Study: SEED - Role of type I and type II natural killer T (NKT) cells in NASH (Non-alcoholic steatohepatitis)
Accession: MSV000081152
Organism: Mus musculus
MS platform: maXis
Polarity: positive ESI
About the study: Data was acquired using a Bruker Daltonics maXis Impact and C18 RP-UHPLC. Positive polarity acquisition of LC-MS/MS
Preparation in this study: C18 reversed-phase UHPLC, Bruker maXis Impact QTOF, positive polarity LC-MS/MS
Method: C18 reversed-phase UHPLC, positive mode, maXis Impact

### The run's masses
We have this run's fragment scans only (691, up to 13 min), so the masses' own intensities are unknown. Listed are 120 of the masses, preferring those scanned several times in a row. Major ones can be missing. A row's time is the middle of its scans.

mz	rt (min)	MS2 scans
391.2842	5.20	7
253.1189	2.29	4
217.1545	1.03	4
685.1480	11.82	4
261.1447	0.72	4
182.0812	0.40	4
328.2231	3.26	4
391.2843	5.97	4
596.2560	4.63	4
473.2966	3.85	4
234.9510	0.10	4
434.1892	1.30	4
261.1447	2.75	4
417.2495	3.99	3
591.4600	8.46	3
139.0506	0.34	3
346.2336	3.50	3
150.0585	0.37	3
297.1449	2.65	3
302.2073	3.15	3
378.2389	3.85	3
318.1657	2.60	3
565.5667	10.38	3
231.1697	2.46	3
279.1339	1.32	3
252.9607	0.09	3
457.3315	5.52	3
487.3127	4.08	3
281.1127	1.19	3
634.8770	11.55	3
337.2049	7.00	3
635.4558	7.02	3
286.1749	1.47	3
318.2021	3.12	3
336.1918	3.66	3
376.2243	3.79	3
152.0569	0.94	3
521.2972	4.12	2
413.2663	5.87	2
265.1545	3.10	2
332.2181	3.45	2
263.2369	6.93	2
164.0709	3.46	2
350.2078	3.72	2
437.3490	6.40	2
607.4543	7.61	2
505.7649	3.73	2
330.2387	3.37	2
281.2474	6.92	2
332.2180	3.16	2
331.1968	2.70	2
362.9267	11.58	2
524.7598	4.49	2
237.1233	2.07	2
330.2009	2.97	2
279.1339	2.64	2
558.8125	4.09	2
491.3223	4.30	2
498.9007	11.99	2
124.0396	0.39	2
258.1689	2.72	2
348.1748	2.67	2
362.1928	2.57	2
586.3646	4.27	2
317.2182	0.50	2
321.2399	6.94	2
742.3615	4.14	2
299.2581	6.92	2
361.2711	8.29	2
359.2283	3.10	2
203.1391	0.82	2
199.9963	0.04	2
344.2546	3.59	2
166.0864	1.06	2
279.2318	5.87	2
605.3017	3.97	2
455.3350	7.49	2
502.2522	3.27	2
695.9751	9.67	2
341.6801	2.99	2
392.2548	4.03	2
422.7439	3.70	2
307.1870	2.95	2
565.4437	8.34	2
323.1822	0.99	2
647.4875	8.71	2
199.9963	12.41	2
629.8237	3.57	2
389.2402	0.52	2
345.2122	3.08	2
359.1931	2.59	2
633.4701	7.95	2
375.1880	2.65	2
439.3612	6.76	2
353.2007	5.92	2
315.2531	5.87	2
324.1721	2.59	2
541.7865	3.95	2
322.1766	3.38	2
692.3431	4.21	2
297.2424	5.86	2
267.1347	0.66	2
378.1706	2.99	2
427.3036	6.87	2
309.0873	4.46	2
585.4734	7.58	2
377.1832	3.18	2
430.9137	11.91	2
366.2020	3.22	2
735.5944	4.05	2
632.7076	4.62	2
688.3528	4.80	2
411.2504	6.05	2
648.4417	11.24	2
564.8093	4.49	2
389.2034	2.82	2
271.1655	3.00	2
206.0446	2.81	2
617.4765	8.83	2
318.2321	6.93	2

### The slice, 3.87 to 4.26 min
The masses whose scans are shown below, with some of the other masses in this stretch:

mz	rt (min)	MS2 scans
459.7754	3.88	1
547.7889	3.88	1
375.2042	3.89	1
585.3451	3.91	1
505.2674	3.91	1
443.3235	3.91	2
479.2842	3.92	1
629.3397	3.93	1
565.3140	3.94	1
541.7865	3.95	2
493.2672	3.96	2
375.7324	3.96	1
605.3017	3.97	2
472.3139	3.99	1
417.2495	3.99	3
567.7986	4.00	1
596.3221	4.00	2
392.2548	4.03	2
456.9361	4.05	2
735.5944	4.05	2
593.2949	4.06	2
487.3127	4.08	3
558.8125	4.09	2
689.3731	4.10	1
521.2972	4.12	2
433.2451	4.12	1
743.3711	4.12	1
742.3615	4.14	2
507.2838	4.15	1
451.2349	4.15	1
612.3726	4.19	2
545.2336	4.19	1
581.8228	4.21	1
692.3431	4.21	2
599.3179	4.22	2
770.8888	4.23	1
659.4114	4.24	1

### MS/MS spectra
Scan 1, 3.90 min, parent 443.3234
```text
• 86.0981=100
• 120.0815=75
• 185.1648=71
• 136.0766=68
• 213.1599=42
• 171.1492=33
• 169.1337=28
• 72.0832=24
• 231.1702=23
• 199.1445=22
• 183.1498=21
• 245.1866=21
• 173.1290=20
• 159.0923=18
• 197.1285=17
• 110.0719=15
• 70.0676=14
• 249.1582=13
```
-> Tentative composition C22H43N4O5+.
Peaks:
  245.1866: C12H25N2O3+
  231.1702: C11H23N2O3+
  213.1599: C11H21N2O2+
  199.1445: C10H19N2O2+
  197.1285: C10H17N2O2+
  185.1648: C10H21N2O+
  183.1498: C10H19N2O+
  173.1290: C8H17N2O2+
  171.1492: C9H19N2O+
  169.1337: C9H17N2O+
  159.0923: C10H11N2+
  110.0719: C5H8N3+

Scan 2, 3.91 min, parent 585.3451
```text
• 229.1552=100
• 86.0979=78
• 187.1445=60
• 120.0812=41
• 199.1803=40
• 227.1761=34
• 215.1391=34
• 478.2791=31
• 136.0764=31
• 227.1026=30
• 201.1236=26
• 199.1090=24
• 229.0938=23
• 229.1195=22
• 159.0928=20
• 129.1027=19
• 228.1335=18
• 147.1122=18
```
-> Formula: undetermined. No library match.

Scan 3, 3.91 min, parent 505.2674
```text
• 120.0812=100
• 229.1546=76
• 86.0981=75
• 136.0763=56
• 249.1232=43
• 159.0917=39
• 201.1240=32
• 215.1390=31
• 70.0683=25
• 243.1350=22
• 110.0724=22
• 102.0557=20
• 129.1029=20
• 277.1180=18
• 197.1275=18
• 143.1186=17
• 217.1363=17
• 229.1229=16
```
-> By mass alone: 159.0917 C10H11N2+, 143.1186 C7H15N2O+, 102.0557 C4H8NO2+. Often a marker: 159.0917 (tryptophan immonium); isomers are possible. Formula: undetermined. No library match.

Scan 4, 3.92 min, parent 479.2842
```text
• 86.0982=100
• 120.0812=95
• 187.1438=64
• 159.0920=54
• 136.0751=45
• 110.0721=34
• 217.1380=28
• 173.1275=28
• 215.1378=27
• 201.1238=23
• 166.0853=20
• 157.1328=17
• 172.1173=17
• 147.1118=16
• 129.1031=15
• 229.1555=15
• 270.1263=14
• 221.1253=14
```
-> Ion C24H39N4O6+, likely [M+H]+ of C24H38N4O6; structure open. Likely class: Polypeptides.
Peaks:
  270.1263: C17H18O3+•
  229.1555: C11H21N2O3+
  221.1253: C7H17N4O4+
  201.1238: C9H17N2O3+
  187.1438: C9H19N2O2+
  166.0853: C7H10N4O+•
  159.0920: C10H11N2+
  110.0721: C5H8N3+

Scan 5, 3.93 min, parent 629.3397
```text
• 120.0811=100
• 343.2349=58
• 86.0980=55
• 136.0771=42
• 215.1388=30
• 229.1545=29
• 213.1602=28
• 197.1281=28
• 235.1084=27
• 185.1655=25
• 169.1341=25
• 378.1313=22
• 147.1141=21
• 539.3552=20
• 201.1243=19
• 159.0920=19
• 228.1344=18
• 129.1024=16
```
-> By mass alone: 169.1341 C9H17N2O+, 159.0920 C10H11N2+. Often a marker: 159.0920 (tryptophan immonium); isomers are possible. Formula: undetermined. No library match.

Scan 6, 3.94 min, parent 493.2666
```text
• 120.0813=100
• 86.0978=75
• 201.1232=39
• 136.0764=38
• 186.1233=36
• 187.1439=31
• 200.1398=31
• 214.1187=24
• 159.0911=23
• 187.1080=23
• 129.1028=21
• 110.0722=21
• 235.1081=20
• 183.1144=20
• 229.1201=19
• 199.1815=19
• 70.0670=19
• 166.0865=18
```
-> Ion C24H37N4O7+, likely [M+H]+ of C24H36N4O7; structure open. Likely class: Polypeptides. This scan alone may not settle the call.
Chance of each structure for C24H36N4O7 [M+H]+:
  Asp-Leu-Phe-Val, CC(C)CC(NC(=O)C(N)CC(=O)O)C(=O)NC(Cc1ccccc1)C(=O)NC(C(=O)O)C(C)C: 7%
  CC(C)CC(N)C(=O)NC(CC(=O)O)C(=O)NC(Cc1ccccc1)C(=O)NC(C(=O)O)C(C)C (in silico): 3%
  not listed: 90%
Peaks:
  235.1081: C12H15N2O3+
  214.1187: C9H16N3O3+
  201.1232: C9H17N2O3+
  200.1398: C9H18N3O2+
  199.1815: C11H23N2O+
  187.1439: C9H19N2O2+
  187.1080: C8H15N2O3+
  186.1233: C8H16N3O2+
  166.0865: C9H12NO2+
  110.0722: C5H8N3+

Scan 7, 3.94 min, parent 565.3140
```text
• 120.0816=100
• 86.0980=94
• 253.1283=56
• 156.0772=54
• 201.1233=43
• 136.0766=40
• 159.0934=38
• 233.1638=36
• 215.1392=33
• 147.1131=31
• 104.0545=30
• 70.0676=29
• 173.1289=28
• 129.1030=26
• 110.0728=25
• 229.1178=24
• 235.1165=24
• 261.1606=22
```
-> Tentative composition C26H49N2O9S+. This spectrum alone may not be enough to confirm it.
Peaks:
  261.1606: C15H21N2O2+
  253.1283: C10H21O7+
  235.1165: C14H19OS+
  201.1233: C9H17N2O3+
  173.1289: C8H17N2O2+

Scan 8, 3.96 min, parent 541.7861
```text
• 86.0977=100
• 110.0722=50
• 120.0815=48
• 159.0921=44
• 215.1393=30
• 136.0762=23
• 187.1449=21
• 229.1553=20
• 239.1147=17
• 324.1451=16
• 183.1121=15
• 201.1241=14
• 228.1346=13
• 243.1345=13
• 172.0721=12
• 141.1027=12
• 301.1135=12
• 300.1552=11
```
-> By mass alone: 172.0721 C6H10N3O3+, 159.0921 C10H11N2+, 141.1027 C7H13N2O+. Often a marker: 159.0921 (tryptophan immonium); isomers are possible. Formula: undetermined. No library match.

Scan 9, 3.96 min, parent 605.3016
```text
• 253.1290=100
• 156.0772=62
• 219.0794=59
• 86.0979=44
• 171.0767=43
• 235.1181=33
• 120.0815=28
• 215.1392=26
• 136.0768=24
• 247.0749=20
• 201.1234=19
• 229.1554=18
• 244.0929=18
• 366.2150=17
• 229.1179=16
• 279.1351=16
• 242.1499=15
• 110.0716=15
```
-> By mass alone: 171.0767 C7H11N2O3+, 156.0772 C6H10N3O2+, 110.0716 C5H8N3+. Formula: undetermined. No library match.

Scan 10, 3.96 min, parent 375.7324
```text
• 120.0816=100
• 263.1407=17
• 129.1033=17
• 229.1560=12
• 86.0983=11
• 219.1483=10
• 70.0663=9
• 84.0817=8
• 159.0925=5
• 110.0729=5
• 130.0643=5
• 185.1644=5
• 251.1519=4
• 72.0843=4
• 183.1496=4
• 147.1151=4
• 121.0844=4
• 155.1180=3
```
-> By mass alone: 159.0925 C10H11N2+. Formula: undetermined. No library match.

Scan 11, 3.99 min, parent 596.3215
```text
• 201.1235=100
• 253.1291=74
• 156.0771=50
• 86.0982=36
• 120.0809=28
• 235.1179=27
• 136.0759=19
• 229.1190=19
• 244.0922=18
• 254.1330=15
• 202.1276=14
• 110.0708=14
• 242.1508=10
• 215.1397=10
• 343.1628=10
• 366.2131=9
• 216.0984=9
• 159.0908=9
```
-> Tentative composition C28H44N5O9+. What was isolated is the M+2 isotope of that ion.

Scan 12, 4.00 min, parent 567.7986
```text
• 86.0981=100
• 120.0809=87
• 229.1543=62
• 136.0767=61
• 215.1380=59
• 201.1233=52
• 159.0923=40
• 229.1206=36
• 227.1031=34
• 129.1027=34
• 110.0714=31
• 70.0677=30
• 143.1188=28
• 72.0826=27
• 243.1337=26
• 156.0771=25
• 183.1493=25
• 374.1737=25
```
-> By mass alone: 159.0923 C10H11N2+, 156.0771 C6H10N3O2+, 143.1188 C7H15N2O+, 110.0714 C5H8N3+. Often a marker: 159.0923 (tryptophan immonium), 110.0714 (histidine immonium); isomers are possible. Formula: undetermined. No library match.

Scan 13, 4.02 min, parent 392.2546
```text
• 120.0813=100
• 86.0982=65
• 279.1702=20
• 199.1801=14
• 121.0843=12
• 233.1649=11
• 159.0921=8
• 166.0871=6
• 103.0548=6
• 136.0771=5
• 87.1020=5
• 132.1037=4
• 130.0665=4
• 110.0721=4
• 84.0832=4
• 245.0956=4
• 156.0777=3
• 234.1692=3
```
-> Tentatively Phe-Leu-Ile, CCC(C)C(NC(=O)C(CC(C)C)NC(=O)C(N)Cc1ccccc1)C(=O)O or a related isomer (C21H33N3O4, [M+H]+). Likely class: Polypeptides.
Peaks:
  279.1702: C15H23N2O3+
  233.1649: C14H21N2O+
  166.0871: C9H12NO2+
  159.0921: C10H11N2+
  130.0665: C9H8N+
  110.0721: C5H8N3+
  103.0548: C8H7+

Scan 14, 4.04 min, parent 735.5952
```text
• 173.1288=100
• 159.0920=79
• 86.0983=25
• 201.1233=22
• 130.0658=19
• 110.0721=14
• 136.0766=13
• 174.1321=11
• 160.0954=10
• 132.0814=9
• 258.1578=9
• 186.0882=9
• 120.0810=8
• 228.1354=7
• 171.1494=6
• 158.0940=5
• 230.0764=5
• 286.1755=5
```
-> By mass alone: 173.1288 C8H17N2O2+, 171.1494 C9H19N2O+, 159.0920 C10H11N2+, 132.0814 C9H10N+, 130.0658 C9H8N+, 110.0721 C5H8N3+. Often a marker: 159.0920 (tryptophan immonium), 130.0658 (indole methylene); isomers are possible. Formula: undetermined. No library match.

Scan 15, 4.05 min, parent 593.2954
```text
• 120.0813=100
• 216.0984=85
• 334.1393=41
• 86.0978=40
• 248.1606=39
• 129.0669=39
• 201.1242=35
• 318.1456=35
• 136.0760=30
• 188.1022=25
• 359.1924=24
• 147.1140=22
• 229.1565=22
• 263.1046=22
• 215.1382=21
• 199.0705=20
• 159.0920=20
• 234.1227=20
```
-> By mass alone: 159.0920 C10H11N2+. Often a marker: 159.0920 (tryptophan immonium); isomers are possible. Formula: undetermined. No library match.

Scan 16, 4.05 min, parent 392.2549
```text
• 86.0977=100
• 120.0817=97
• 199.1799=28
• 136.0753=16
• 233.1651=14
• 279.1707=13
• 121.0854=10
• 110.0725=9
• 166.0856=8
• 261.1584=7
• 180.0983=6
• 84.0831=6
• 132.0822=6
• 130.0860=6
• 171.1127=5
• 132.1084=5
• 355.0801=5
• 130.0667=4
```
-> Ion C21H34N3O4+, likely [M+H]+ of C21H33N3O4; structure open.
Chance of each structure for C21H33N3O4 [M+H]+:
  Leu-Leu-Phe, CC(C)CC(N)C(=O)NC(CC(C)C)C(=O)NC(Cc1ccccc1)C(=O)O: 23%
  Ile-Leu-Phe, CCC(C)C(N)C(=O)NC(CC(C)C)C(=O)NC(Cc1ccccc1)C(=O)O: 4%
  Leu-Ile-Phe, CCC(C)C(NC(=O)C(N)CC(C)C)C(=O)NC(Cc1ccccc1)C(=O)O: 3%
  not listed: 70%
Peaks:
  279.1707: C15H23N2O3+
  233.1651: C14H21N2O+
  180.0983: C5H14N3O4+
  171.1127: C8H15N2O2+
  110.0725: C5H8N3+
  86.0977: C5H12N+

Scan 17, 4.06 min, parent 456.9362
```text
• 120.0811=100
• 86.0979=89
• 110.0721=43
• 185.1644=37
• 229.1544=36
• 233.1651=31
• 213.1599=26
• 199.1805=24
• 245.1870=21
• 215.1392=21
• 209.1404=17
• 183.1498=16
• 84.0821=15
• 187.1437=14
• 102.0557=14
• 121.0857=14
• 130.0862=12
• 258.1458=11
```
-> By mass alone: 110.0721 C5H8N3+, 102.0557 C4H8NO2+. Often a marker: 110.0721 (histidine immonium); isomers are possible. Formula: undetermined. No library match.

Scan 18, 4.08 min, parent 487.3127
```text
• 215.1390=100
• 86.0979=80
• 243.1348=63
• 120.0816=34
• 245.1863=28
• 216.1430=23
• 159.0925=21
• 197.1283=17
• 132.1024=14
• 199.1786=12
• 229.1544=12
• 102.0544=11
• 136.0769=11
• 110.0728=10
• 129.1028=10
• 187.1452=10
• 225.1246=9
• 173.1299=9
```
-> Ion C23H43N4O7+, likely [M+H]+ of C23H42N4O7; structure open.
Peaks:
  245.1863: C12H25N2O3+
  243.1348: C11H19N2O4+
  229.1544: C11H21N2O3+
  225.1246: C11H17N2O3+
  197.1283: C10H17N2O2+
  187.1452: C9H19N2O2+
  173.1299: C8H17N2O2+
  159.0925: C10H11N2+
  132.1024: C6H14NO2+
  102.0544: C4H8NO2+

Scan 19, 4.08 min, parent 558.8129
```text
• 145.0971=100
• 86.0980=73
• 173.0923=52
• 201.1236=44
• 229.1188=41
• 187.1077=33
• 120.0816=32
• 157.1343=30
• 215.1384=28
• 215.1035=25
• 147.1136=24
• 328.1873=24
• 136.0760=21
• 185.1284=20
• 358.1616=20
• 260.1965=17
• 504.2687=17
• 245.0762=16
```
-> By mass alone: 173.0923 C7H13N2O3+, 157.1343 C8H17N2O+, 145.0971 C6H13N2O2+. Formula: undetermined. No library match.

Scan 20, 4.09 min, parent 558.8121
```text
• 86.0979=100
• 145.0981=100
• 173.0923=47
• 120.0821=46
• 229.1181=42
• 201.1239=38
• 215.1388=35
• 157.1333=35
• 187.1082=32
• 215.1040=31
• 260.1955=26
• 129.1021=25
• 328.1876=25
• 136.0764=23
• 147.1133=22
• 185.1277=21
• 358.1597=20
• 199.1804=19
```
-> By mass alone: 173.0923 C7H13N2O3+, 145.0981 C6H13N2O2+. Formula: undetermined. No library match.

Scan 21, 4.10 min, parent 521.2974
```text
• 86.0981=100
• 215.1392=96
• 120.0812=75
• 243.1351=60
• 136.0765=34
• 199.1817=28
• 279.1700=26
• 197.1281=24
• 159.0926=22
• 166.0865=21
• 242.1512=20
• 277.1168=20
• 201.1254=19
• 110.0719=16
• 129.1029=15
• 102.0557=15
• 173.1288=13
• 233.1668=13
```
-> Ion formula C26H41N4O7+; adduct and structure open.
Peaks:
  243.1351: C11H19N2O4+
  242.1512: C11H20N3O3+
  199.1817: C11H23N2O+
  197.1281: C10H17N2O2+
  173.1288: C8H17N2O2+
  166.0865: C9H12NO2+
  159.0926: C10H11N2+
  110.0719: C5H8N3+
  102.0557: C4H8NO2+

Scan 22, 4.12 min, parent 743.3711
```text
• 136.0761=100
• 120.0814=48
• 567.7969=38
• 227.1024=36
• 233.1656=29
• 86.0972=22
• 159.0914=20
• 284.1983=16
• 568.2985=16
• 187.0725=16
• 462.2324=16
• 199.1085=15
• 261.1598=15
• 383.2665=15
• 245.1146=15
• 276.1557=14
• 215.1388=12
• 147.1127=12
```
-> Formula: undetermined. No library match.

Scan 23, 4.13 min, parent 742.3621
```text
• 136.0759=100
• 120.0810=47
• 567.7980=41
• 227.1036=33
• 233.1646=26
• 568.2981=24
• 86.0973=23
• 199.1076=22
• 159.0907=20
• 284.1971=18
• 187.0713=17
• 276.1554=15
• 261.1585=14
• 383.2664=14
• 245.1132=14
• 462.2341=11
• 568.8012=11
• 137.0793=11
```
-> Formula: undetermined. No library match.

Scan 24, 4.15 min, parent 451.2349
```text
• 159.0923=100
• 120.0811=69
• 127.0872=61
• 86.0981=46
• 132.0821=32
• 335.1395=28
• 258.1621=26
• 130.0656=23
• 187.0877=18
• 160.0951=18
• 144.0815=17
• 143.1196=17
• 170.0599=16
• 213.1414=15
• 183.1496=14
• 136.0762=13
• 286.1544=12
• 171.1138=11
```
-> Ion C25H31N4O4+, likely [M+H]+ of C25H30N4O4; structure open.
Chance of each structure for C25H30N4O4 [M+H]+:
  CC(C)C(N)C(=O)NC(Cc1c[nH]c2ccccc12)C(=O)NC(Cc1ccccc1)C(=O)O: 48%
  CCCC(N)C(=O)NC(Cc1c[nH]c2ccccc12)C(=O)NC(Cc1ccccc1)C(=O)O (in silico): 3%
  not listed: 49%
Peaks:
  335.1395: C20H19N2O3+
  258.1621: C17H22O2+•
  187.0877: C11H11N2O+
  183.1496: C10H19N2O+
  171.1138: C8H15N2O2+
  170.0599: C11H8NO+
  159.0923: C10H11N2+
  144.0815: C10H10N+
  132.0821: C9H10N+
  130.0656: C9H8N+
  127.0872: C6H11N2O+

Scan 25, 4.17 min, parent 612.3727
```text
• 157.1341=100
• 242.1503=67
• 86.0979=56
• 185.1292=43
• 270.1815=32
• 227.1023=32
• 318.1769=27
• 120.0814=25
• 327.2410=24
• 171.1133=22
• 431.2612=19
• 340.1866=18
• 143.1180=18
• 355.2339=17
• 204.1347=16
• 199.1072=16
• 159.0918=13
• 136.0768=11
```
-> By mass alone: 171.1133 C8H15N2O2+, 159.0918 C10H11N2+, 157.1341 C8H17N2O+, 143.1180 C7H15N2O+. Formula: undetermined. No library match.

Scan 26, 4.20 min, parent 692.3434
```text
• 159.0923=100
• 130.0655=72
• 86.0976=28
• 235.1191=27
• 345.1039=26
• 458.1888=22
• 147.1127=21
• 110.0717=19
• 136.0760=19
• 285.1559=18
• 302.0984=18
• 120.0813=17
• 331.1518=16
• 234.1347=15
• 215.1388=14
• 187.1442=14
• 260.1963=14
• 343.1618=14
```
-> By mass alone: 159.0923 C10H11N2+, 130.0655 C9H8N+, 110.0717 C5H8N3+. Often a marker: 159.0923 (tryptophan immonium), 130.0655 (indole methylene), 110.0717 (histidine immonium); isomers are possible. Formula: undetermined. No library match.

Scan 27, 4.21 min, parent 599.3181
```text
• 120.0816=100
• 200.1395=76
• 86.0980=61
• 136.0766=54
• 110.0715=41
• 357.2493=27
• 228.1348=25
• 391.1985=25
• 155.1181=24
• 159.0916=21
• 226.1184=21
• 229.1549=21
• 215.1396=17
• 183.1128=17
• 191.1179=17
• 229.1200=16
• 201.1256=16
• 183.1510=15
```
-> By mass alone: 155.1181 C8H15N2O+, 110.0715 C5H8N3+. Often a marker: 110.0715 (histidine immonium); isomers are possible. Formula: undetermined. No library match.

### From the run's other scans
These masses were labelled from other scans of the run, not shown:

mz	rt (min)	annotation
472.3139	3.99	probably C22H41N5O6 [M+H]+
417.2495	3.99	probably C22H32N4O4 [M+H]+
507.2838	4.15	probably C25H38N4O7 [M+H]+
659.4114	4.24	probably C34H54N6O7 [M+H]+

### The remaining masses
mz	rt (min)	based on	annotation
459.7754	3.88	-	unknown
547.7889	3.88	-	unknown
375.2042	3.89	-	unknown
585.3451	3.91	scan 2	unknown
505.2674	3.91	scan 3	unknown
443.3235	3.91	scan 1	tentatively C22H43N4O5+
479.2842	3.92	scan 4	probably C24H38N4O6 [M+H]+
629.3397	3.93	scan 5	unknown
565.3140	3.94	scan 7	tentatively C26H49N2O9S+
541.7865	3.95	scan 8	unknown
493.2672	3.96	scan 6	probably C24H36N4O7 [M+H]+
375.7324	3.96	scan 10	unknown
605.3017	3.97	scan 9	unknown
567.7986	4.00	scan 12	unknown
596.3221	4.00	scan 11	perhaps an isotope peak of C28H44N5O9+
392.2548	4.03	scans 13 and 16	tentatively Phe-Leu-Ile or an isomer, C21H33N3O4 [M+H]+
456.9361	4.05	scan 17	unknown
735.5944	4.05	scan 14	unknown
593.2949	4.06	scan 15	unknown
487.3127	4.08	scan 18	probably C23H42N4O7 [M+H]+
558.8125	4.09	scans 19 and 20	unknown
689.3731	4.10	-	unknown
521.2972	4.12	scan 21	C26H41N4O7+
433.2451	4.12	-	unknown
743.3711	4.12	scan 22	unknown
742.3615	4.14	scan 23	unknown
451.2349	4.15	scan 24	probably C25H30N4O4 [M+H]+
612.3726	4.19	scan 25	unknown
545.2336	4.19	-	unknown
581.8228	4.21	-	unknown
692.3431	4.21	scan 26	unknown
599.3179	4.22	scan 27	unknown
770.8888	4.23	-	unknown